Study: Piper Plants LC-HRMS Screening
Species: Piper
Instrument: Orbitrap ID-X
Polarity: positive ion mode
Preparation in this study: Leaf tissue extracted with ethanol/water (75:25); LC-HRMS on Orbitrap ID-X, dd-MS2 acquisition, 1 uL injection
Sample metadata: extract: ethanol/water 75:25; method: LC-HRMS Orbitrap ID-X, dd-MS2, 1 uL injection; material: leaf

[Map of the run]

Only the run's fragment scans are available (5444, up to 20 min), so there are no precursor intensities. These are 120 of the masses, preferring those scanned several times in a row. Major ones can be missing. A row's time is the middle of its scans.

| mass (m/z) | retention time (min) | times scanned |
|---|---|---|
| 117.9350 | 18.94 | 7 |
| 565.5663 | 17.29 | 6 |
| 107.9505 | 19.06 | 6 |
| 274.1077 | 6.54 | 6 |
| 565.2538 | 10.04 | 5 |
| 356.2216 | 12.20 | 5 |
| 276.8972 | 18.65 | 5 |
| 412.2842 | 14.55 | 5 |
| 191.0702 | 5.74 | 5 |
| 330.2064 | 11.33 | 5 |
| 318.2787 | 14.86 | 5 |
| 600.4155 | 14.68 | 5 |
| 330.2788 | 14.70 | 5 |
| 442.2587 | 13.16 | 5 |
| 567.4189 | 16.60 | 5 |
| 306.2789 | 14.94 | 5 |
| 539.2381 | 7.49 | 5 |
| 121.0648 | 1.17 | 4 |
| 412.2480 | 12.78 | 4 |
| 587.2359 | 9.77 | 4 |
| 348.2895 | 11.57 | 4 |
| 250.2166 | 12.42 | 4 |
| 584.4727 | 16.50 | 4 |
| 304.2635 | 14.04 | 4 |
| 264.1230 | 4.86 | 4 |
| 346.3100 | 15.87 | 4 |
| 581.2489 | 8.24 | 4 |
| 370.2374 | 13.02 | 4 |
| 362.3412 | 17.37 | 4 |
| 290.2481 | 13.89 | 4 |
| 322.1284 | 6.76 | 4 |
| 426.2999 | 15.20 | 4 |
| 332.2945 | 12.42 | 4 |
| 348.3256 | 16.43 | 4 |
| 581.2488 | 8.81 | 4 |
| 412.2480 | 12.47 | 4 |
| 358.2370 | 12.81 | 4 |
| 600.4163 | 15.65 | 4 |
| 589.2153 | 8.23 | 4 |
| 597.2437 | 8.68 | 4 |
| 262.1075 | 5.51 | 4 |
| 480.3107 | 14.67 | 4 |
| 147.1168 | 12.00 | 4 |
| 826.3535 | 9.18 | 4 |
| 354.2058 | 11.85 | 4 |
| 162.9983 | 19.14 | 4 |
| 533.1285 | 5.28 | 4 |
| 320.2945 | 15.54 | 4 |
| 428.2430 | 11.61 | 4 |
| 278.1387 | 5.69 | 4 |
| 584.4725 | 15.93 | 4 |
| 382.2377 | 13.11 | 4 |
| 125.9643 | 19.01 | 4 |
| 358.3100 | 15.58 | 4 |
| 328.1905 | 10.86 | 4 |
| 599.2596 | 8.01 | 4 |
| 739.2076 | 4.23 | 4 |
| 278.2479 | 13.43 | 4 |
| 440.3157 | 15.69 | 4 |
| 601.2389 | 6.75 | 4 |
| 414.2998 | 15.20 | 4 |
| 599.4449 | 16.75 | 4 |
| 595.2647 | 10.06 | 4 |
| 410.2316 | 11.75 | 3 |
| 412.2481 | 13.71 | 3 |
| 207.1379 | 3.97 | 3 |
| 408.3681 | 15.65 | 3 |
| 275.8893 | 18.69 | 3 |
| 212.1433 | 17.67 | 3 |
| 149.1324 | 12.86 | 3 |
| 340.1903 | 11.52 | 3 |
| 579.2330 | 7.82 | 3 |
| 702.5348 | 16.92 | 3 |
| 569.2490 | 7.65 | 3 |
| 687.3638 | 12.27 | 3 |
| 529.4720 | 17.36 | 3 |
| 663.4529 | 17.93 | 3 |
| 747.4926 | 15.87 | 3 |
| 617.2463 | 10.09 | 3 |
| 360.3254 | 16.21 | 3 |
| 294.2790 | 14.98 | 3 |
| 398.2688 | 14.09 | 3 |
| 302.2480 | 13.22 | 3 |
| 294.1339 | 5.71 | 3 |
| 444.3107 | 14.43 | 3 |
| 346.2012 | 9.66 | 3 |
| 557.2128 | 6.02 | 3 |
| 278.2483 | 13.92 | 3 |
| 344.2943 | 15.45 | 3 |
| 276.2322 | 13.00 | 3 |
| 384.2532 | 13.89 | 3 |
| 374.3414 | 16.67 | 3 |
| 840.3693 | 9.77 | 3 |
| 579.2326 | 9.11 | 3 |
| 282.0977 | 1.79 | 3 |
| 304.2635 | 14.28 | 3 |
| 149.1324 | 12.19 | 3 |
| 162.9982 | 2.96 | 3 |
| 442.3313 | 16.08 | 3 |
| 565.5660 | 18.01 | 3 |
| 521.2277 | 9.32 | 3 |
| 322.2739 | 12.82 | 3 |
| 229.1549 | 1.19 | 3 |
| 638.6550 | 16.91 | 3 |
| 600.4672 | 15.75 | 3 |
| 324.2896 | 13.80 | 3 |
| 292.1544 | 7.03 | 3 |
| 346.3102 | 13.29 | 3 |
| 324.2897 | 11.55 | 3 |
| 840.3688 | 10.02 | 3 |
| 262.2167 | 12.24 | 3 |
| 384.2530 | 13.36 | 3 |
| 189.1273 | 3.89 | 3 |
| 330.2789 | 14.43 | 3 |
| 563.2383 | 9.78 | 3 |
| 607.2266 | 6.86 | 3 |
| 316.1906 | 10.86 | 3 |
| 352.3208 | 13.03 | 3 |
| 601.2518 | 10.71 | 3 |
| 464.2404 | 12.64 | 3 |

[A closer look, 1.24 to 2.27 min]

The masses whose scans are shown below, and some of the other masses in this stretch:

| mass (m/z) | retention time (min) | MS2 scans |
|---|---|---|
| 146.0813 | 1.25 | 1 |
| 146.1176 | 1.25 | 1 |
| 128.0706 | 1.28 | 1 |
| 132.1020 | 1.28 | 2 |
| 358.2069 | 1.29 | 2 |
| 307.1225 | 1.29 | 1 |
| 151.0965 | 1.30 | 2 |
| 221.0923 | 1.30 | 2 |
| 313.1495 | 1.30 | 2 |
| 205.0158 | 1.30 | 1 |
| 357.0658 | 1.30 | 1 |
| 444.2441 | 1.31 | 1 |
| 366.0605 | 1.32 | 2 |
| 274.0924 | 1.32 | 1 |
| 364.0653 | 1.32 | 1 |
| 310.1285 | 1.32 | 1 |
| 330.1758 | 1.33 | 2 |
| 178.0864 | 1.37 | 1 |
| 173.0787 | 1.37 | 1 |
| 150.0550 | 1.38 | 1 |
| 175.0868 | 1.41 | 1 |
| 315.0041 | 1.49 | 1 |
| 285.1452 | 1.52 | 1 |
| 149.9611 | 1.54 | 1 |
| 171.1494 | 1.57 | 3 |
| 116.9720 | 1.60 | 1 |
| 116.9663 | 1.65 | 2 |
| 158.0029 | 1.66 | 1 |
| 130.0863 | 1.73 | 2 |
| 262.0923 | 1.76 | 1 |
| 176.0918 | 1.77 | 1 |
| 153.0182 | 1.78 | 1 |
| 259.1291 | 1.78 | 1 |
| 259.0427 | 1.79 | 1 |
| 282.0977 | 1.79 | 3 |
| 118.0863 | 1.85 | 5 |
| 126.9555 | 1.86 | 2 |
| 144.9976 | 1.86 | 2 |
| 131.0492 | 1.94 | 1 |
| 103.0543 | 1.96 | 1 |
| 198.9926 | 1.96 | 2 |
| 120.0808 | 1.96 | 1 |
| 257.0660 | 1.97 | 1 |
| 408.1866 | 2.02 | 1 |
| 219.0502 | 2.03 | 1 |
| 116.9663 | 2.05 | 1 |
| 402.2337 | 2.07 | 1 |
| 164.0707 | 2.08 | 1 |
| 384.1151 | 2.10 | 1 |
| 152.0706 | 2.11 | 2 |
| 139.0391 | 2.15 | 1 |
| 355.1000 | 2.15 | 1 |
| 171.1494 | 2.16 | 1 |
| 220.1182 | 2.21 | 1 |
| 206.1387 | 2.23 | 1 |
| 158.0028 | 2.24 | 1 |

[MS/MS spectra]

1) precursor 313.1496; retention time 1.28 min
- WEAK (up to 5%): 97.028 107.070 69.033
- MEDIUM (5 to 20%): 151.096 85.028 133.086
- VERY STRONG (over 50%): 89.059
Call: Likely formula C12H24O9 ([M+H]+, ion C12H25O9+). Confidence 0.93. Likely class: Organooxygen compounds.
Fragment ions:
- 85.028: C4H5O2+
- 89.059: C4H9O2+
- 133.086: C6H13O3+
- 151.096: C6H15O4+
Ranked candidates for C12H24O9 [M+H]+:
- OCCOCCOCCOC1OC(CO)C(O)C(O)C1O (in silico) 0.18
- other 0.82

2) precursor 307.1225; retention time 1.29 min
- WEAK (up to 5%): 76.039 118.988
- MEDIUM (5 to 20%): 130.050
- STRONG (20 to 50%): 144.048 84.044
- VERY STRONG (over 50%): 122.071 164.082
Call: Likely formula C14H19N4O2S ([M]+, ion C14H19N4O2S+). Confidence 0.96. Likely class: Diazines.
Fragment ions:
- 76.039: C2H6NO2+
- 84.044: C4H6NO+
- 122.071: C6H8N3+
- 144.048: C6H10NOS+
- 164.082: C8H10N3O+
Ranked candidates for C14H19N4O2S [M]+:
- CC(=O)Nc1nc(C)ncc1C[n+]1csc(CCO)c1C (in silico) 0.20
- CC(=O)OCCc1sc[n+](Cc2cnc(C)nc2N)c1C 0.09
- CC(=O)Nc1ccc(C[n+]2csc(CCO)c2C)c(N)n1 0.03
- other 0.68

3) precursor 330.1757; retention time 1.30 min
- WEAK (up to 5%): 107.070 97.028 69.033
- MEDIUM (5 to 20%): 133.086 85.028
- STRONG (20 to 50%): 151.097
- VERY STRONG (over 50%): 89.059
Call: Comes out with scan 1, and together they fit one molecule, C12H24O9, as [M+H]+ there and [M+NH4]+ here. That would make the ion C12H28NO9+.
Fragment ions:
- 85.028: C4H5O2+
- 89.059: C4H9O2+
- 133.086: C6H13O3+
- 151.097: C6H15O4+

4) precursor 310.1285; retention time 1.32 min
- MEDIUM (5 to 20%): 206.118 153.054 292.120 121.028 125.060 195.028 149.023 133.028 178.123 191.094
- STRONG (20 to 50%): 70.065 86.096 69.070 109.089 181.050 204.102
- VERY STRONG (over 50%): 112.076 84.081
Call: Likely formula C15H19NO6 ([M+H]+, ion C15H20NO6+). Confidence 0.84.
Fragment ions:
- 69.070: C5H9+
- 70.065: C4H8N+
- 84.081: C5H10N+
- 86.096: C5H12N+
- 112.076: C6H10NO+
- 121.028: C7H5O2+
- 125.060: C7H9O2+
- 133.028: C8H5O2+
- 149.023: C8H5O3+
- 153.054: C8H9O3+
- 178.123: C11H16NO+
- 181.050: C9H9O4+
- 195.028: C9H7O5+
- 204.102: C12H14NO2+

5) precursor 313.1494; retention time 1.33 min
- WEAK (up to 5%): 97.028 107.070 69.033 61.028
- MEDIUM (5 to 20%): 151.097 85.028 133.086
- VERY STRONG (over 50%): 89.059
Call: Likely formula C12H24O9 ([M+H]+, ion C12H25O9+). Confidence 0.93.
Fragment ions:
- 85.028: C4H5O2+
- 89.059: C4H9O2+
- 133.086: C6H13O3+
- 151.097: C6H15O4+
Ranked candidates for C12H24O9 [M+H]+:
- OCCOCCOCCOC1OC(CO)C(O)C(O)C1O (in silico) 0.18
- other 0.82

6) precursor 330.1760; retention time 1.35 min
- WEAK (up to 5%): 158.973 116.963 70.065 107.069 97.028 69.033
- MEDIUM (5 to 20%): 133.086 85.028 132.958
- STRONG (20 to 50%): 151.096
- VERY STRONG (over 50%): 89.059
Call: Appears at about the same time as scan 1, and together they fit one molecule, C12H24O9, as [M+H]+ there and [M+NH4]+ here. So this ion is probably C12H28NO9+.
Fragment ions:
- 85.028: C4H5O2+
- 89.059: C4H9O2+
- 133.086: C6H13O3+
- 151.096: C6H15O4+
Ranked candidates for C12H24O9 [M+NH4]+:
- OCCOCCOCCOC1OC(CO)C(O)C(O)C1O (in silico) 0.17
- other 0.83

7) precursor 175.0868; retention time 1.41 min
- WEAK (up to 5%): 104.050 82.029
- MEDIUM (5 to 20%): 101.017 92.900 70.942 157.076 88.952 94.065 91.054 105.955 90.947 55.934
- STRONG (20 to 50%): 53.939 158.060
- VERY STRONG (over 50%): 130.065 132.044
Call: Composition C10H11N2O+; not identified further. Possibly formed in the source. Confidence 1.00.
Fragment ions:
- 82.029: C4H4NO+
- 91.054: C7H7+
- 94.065: C6H8N+
- 104.050: C7H6N+
- 130.065: C9H8N+
- 132.044: C8H6NO+
- 157.076: C10H9N2+
- 158.060: C10H8NO+

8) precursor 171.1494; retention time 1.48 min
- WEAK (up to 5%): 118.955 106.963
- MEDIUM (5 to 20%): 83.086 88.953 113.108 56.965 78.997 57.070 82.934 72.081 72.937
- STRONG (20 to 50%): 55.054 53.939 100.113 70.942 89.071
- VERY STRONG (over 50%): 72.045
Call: Likely formula C9H18N2O ([M+H]+, ion C9H19N2O+). Confidence 0.90.
Fragment ions:
- 55.054: C4H7+
- 57.070: C4H9+
- 72.045: C3H6NO+
- 72.081: C4H10N+
- 83.086: C6H11+
- 89.071: C3H9N2O+
- 100.113: C6H14N+
- 113.108: C6H13N2+
Ranked candidates for C9H18N2O [M+H]+:
- 3-Cyclohexyl-1,1-dimethylurea, CN(C)C(=O)NC1CCCCC1 0.32
- other 0.68

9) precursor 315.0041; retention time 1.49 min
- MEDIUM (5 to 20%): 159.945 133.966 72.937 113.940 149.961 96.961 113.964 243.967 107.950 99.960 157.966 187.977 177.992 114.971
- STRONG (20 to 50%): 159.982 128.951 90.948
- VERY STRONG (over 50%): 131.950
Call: Reads as inorganic or metal-containing ion. Confidence 0.80.

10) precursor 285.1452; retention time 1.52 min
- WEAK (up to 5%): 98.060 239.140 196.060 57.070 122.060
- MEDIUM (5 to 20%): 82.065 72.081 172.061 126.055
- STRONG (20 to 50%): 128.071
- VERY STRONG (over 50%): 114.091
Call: Ion formula probably C13H21N2O5+. Confidence 0.68.
Fragment ions:
- 72.081: C4H10N+
- 82.065: C5H8N+
- 98.060: C5H8NO+
- 114.091: C6H12NO+
- 126.055: C6H8NO2+
- 128.071: C6H10NO2+
- 172.061: C7H10NO4+

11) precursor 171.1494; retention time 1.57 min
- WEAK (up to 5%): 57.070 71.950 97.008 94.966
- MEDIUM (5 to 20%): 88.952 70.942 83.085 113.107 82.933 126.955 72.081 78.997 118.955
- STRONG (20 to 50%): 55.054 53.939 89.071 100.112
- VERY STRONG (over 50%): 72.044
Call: Likely formula C9H18N2O ([M+H]+, ion C9H19N2O+). Confidence 0.98.
Fragment ions:
- 55.054: C4H7+
- 57.070: C4H9+
- 72.044: C3H6NO+
- 72.081: C4H10N+
- 83.085: C6H11+
- 89.071: C3H9N2O+
- 100.112: C6H14N+
- 113.107: C6H13N2+
Ranked candidates for C9H18N2O [M+H]+:
- 3-Cyclohexyl-1,1-dimethylurea, CN(C)C(=O)NC1CCCCC1 0.36
- other 0.64

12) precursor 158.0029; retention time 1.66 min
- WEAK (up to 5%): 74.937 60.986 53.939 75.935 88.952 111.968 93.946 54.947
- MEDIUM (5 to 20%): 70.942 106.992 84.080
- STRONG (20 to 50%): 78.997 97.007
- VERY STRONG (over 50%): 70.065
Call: Unassigned.

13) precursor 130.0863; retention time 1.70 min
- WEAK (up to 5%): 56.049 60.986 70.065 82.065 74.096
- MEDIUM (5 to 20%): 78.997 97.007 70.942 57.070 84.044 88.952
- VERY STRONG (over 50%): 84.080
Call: Composition C6H12NO2+; not identified further. Confidence 1.00.
Fragment ions:
- 57.070: C4H9+
- 84.044: C4H6NO+
- 84.080: C5H10N+

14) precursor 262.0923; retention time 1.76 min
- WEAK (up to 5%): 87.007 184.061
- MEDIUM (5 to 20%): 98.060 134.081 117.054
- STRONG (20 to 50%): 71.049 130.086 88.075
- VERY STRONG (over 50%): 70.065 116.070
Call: Composition C10H16NO7+; not identified further. Confidence 0.99. Likely class: Carboxylic acids and derivatives.
Fragment ions:
- 70.065: C4H8N+
- 71.049: C4H7O+
- 88.075: C4H10NO+
- 98.060: C5H8NO+
- 116.070: C5H10NO2+
- 117.054: C5H9O3+
- 130.086: C6H12NO2+
- 134.081: C5H12NO3+

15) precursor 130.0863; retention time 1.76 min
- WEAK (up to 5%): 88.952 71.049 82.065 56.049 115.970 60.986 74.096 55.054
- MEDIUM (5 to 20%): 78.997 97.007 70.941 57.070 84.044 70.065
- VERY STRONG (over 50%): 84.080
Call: Likely formula C6H11NO2 ([M+H]+, ion C6H12NO2+). Confidence 0.91.
Fragment ions:
- 57.070: C4H9+
- 70.065: C4H8N+
- 71.049: C4H7O+
- 84.044: C4H6NO+
- 84.080: C5H10N+
Ranked candidates for C6H11NO2 [M+H]+:
- cycloleucine, NC1(C(=O)O)CCCC1 0.15
- Pipecolic acid, O=C(O)C1CCCCN1 0.05
- other 0.80

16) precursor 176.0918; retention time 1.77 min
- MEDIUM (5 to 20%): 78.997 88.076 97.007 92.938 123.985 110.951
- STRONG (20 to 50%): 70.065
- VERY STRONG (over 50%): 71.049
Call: Likely formula C7H13NO4 ([M+H]+, ion C7H14NO4+). Confidence 0.96.
Fragment ions:
- 70.065: C4H8N+
- 71.049: C4H7O+
- 88.076: C4H10NO+
Ranked candidates for C7H13NO4 [M+H]+:
- 5-acetamido-2-hydroxypentanoic acid, CC(=O)NCCCC(O)C(=O)O 0.14
- 2-acetamido-5-hydroxypentanoic acid, CC(=O)NC(CCCO)C(=O)O (in silico) 0.08
- other 0.78

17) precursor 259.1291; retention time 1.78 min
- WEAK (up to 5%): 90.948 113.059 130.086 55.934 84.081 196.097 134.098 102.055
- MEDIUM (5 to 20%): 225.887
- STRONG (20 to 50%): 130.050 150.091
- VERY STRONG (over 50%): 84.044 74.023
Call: Likely formula C11H18N2O5 ([M+H]+, ion C11H19N2O5+). Confidence 0.89.
Fragment ions:
- 74.023: C2H4NO2+
- 84.044: C4H6NO+
- 130.050: C5H8NO3+
- 150.091: C9H12NO+
Ranked candidates for C11H18N2O5 [M+H]+:
- C=C(C)CC(NC(=O)CCC(N)C(=O)O)C(=O)O (in silico) 0.12
- other 0.88

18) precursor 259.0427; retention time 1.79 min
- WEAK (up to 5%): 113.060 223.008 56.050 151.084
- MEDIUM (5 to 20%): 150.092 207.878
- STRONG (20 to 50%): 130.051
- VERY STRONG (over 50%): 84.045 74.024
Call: Fragments with one fitting formula: 84.045 C4H6NO+, 74.024 C2H4NO2+. Commonly read as 84.045 (glutamate or glutamine fragment), though other structures fit.

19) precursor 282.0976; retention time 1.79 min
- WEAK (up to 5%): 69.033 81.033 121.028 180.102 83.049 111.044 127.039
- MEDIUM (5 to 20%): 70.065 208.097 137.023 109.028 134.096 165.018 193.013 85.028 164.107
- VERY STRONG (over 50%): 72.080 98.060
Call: Likely formula C13H15NO6 ([M+H]+, ion C13H16NO6+). Confidence 0.88.
Fragment ions:
- 69.033: C4H5O+
- 70.065: C4H8N+
- 72.080: C4H10N+
- 81.033: C5H5O+
- 85.028: C4H5O2+
- 98.060: C5H8NO+
- 109.028: C6H5O2+
- 121.028: C7H5O2+
- 134.096: C9H12N+
- 137.023: C7H5O3+
- 164.107: C10H14NO+
- 165.018: C8H5O4+
- 180.102: C10H14NO2+
- 193.013: C9H5O5+
- 208.097: C11H14NO3+

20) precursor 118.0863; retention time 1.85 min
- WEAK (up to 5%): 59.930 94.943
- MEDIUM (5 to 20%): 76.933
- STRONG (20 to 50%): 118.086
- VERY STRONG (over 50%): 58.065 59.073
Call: Composition C5H12NO2+; not identified further. Confidence 1.00.
Fragment ions:
- 58.065: C3H8N+
- 118.086: precursor

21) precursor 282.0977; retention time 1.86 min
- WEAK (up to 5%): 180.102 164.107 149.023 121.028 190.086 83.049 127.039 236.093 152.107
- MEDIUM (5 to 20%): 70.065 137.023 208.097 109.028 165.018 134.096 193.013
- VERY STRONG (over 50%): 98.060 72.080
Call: Likely formula C13H15NO6 ([M+H]+, ion C13H16NO6+). Confidence 0.88.
Fragment ions:
- 70.065: C4H8N+
- 72.080: C4H10N+
- 98.060: C5H8NO+
- 109.028: C6H5O2+
- 134.096: C9H12N+
- 137.023: C7H5O3+
- 149.023: C8H5O3+
- 164.107: C10H14NO+
- 165.018: C8H5O4+
- 180.102: C10H14NO2+
- 193.013: C9H5O5+
- 208.097: C11H14NO3+

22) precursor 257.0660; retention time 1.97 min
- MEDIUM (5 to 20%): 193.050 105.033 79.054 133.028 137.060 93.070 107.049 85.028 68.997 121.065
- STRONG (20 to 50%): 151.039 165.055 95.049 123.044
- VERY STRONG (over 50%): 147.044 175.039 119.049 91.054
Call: Likely formula C11H12O7 ([M+H]+, ion C11H13O7+). Confidence 0.92.
Fragment ions:
- 68.997: C3HO2+
- 79.054: C6H7+
- 85.028: C4H5O2+
- 91.054: C7H7+
- 93.070: C7H9+
- 95.049: C6H7O+
- 105.033: C7H5O+
- 107.049: C7H7O+
- 119.049: C8H7O+
- 121.065: C8H9O+
- 123.044: C7H7O2+
- 133.028: C8H5O2+
- 137.060: C8H9O2+
- 147.044: C9H7O2+
- 151.039: C8H7O3+
- 165.055: C9H9O3+
- 175.039: C10H7O3+
- 193.050: C10H9O4+

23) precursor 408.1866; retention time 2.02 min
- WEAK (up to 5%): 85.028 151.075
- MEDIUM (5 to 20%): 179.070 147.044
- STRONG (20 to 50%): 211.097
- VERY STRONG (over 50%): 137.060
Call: Likely formula C17H26O10 ([M+NH4]+, ion C17H30NO10+). Confidence 1.00.
Fragment ions:
- 85.028: C4H5O2+
- 137.060: C8H9O2+
- 147.044: C9H7O2+
- 179.070: C10H11O3+
- 211.097: C11H15O4+

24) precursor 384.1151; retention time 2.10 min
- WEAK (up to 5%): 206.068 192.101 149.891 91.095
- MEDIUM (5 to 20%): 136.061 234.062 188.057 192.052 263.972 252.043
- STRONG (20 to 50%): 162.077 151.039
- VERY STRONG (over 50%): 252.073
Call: C14H17N5O8, seen as [M+H]+. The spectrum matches S-N6-succinyladenosine, n1cnc2c(ncn2C2OC(CO)C(O)C2O)c1NC(CC(=O)O)C(=O)O (MSI level 2).
Fragment ions:
- 136.061: C5H6N5+ protonated adenine
- 162.077: C7H8N5+
- 188.057: C8H6N5O+
- 192.052: C7H6N5O2+
- 206.068: C8H8N5O2+
- 234.062: C9H8N5O3+
- 252.073: C9H10N5O4+ (piece *n1cnc2c(NC(CC(=O)O)C(=O)O)ncnc21)

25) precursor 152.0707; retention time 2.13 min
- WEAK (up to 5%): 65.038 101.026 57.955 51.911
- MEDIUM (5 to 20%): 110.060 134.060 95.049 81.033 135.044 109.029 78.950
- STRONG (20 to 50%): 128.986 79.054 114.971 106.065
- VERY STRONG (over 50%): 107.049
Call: Composition C8H10NO2+; not identified further. Confidence 1.00.
Fragment ions:
- 65.038: C5H5+
- 79.054: C6H7+
- 81.033: C5H5O+
- 95.049: C6H7O+
- 106.065: C7H8N+
- 107.049: C7H7O+
- 109.029: C6H5O2+
- 110.060: C6H8NO+
- 134.060: C8H8NO+
- 135.044: C8H7O2+

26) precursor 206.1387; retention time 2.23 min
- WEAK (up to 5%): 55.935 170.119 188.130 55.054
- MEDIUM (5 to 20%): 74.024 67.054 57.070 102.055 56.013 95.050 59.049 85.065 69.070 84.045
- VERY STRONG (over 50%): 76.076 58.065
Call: Neutral formula C9H19NO4 ([M+H]+); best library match Dexpanthenol, SMILES C(O)CCNC(=O)C(O)C(C)(C)CO. Isomers are not excluded. Compound class: Fatty Acyls.
Fragment ions:
- 55.054: C4H7+
- 56.013: C2H2NO+
- 57.070: C4H9+
- 58.065: C3H8N+
- 59.049: C3H7O+
- 67.054: C5H7+
- 69.070: C5H9+
- 74.024: C2H4NO2+
- 76.076: C3H10NO+
- 84.045: C4H6NO+
- 85.065: C5H9O+
- 95.050: C6H7O+
- 102.055: C4H8NO2+ (piece *C(=O)NCCCO)

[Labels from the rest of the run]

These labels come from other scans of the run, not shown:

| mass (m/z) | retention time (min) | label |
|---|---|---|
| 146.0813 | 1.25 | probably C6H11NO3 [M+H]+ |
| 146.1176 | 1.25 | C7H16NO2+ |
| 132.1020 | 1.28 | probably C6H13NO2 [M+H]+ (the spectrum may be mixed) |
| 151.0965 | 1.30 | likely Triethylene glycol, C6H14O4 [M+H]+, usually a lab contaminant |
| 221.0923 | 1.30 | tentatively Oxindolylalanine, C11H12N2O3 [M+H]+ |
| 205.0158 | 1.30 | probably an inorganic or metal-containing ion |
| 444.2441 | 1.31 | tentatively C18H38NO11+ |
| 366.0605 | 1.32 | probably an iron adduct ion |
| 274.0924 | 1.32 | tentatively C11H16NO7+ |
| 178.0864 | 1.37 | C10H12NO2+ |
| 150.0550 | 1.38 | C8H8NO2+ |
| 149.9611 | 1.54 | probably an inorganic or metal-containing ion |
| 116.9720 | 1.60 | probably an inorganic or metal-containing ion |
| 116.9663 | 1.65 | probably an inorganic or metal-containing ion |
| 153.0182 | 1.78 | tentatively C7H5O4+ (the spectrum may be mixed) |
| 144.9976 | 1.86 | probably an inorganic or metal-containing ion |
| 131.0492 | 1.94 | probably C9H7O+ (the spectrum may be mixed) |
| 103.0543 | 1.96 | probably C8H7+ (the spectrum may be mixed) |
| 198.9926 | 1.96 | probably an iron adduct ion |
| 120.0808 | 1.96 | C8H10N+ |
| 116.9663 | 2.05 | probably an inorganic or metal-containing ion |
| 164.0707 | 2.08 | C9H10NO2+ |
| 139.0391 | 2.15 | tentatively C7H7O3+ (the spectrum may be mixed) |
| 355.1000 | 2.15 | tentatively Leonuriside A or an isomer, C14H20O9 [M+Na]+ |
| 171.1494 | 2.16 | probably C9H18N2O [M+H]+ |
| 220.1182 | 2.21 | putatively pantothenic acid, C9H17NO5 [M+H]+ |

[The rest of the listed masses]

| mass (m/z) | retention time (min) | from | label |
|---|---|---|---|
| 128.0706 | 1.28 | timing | probably [M+H-H2O]+ of the molecule that gives 146.0813 (C6H11NO3) |
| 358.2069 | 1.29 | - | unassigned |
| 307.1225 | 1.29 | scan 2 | probably C14H19N4O2S [M]+ |
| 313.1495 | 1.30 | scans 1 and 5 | probably C12H24O9 [M+H]+ |
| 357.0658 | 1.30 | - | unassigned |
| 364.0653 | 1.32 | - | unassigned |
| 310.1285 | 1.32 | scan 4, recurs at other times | probably C15H19NO6 [M+H]+ (perhaps background, or a peak's tail) |
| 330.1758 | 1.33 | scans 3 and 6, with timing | probably [M+NH4]+ of the molecule that gives 313.1495 (C12H24O9) |
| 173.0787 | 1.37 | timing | probably [M+Na]+ of the molecule that gives 151.0965 (likely Triethylene glycol), usually a lab contaminant |
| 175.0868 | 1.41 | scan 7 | C10H11N2O+ |
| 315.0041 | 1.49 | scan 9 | probably an inorganic or metal-containing ion |
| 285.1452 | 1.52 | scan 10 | tentatively C13H21N2O5+ |
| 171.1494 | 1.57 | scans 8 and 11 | probably C9H18N2O [M+H]+ |
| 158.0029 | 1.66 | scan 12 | unassigned |
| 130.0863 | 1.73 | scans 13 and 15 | probably C6H11NO2 [M+H]+ |
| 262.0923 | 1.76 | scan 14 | C10H16NO7+ |
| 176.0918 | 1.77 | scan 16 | probably C7H13NO4 [M+H]+ |
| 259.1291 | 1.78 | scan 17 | probably C11H18N2O5 [M+H]+ |
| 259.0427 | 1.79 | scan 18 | unassigned |
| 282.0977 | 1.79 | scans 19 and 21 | probably C13H15NO6 [M+H]+ |
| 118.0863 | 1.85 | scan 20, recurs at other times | C5H12NO2+ (perhaps background, or a peak's tail) |
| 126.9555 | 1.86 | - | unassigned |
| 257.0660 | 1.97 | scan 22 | probably C11H12O7 [M+H]+ |
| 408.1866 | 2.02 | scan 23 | probably C17H26O10 [M+NH4]+ |
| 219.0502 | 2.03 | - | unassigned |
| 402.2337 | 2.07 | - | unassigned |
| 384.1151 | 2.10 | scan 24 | putatively S-N6-succinyladenosine, C14H17N5O8 [M+H]+ |
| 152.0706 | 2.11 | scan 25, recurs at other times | C8H10NO2+ (perhaps background, or a peak's tail) |
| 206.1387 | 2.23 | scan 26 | putatively Dexpanthenol, C9H19NO4 [M+H]+ |
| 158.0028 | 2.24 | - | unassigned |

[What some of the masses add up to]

- At 1.25 min, 2 masses probably come from one molecule, C6H11NO3: 146.0813 [M+H]+ and 128.0706 [M+H-H2O]+.
- At 1.30 min, 2 masses probably come from one molecule, likely Triethylene glycol (C6H14O4), usually a lab contaminant: 151.0965 [M+H]+ and 173.0787 [M+Na]+.
- At 1.30 min, 2 masses probably come from one molecule, C12H24O9: 313.1495 [M+H]+ and 330.1758 [M+NH4]+.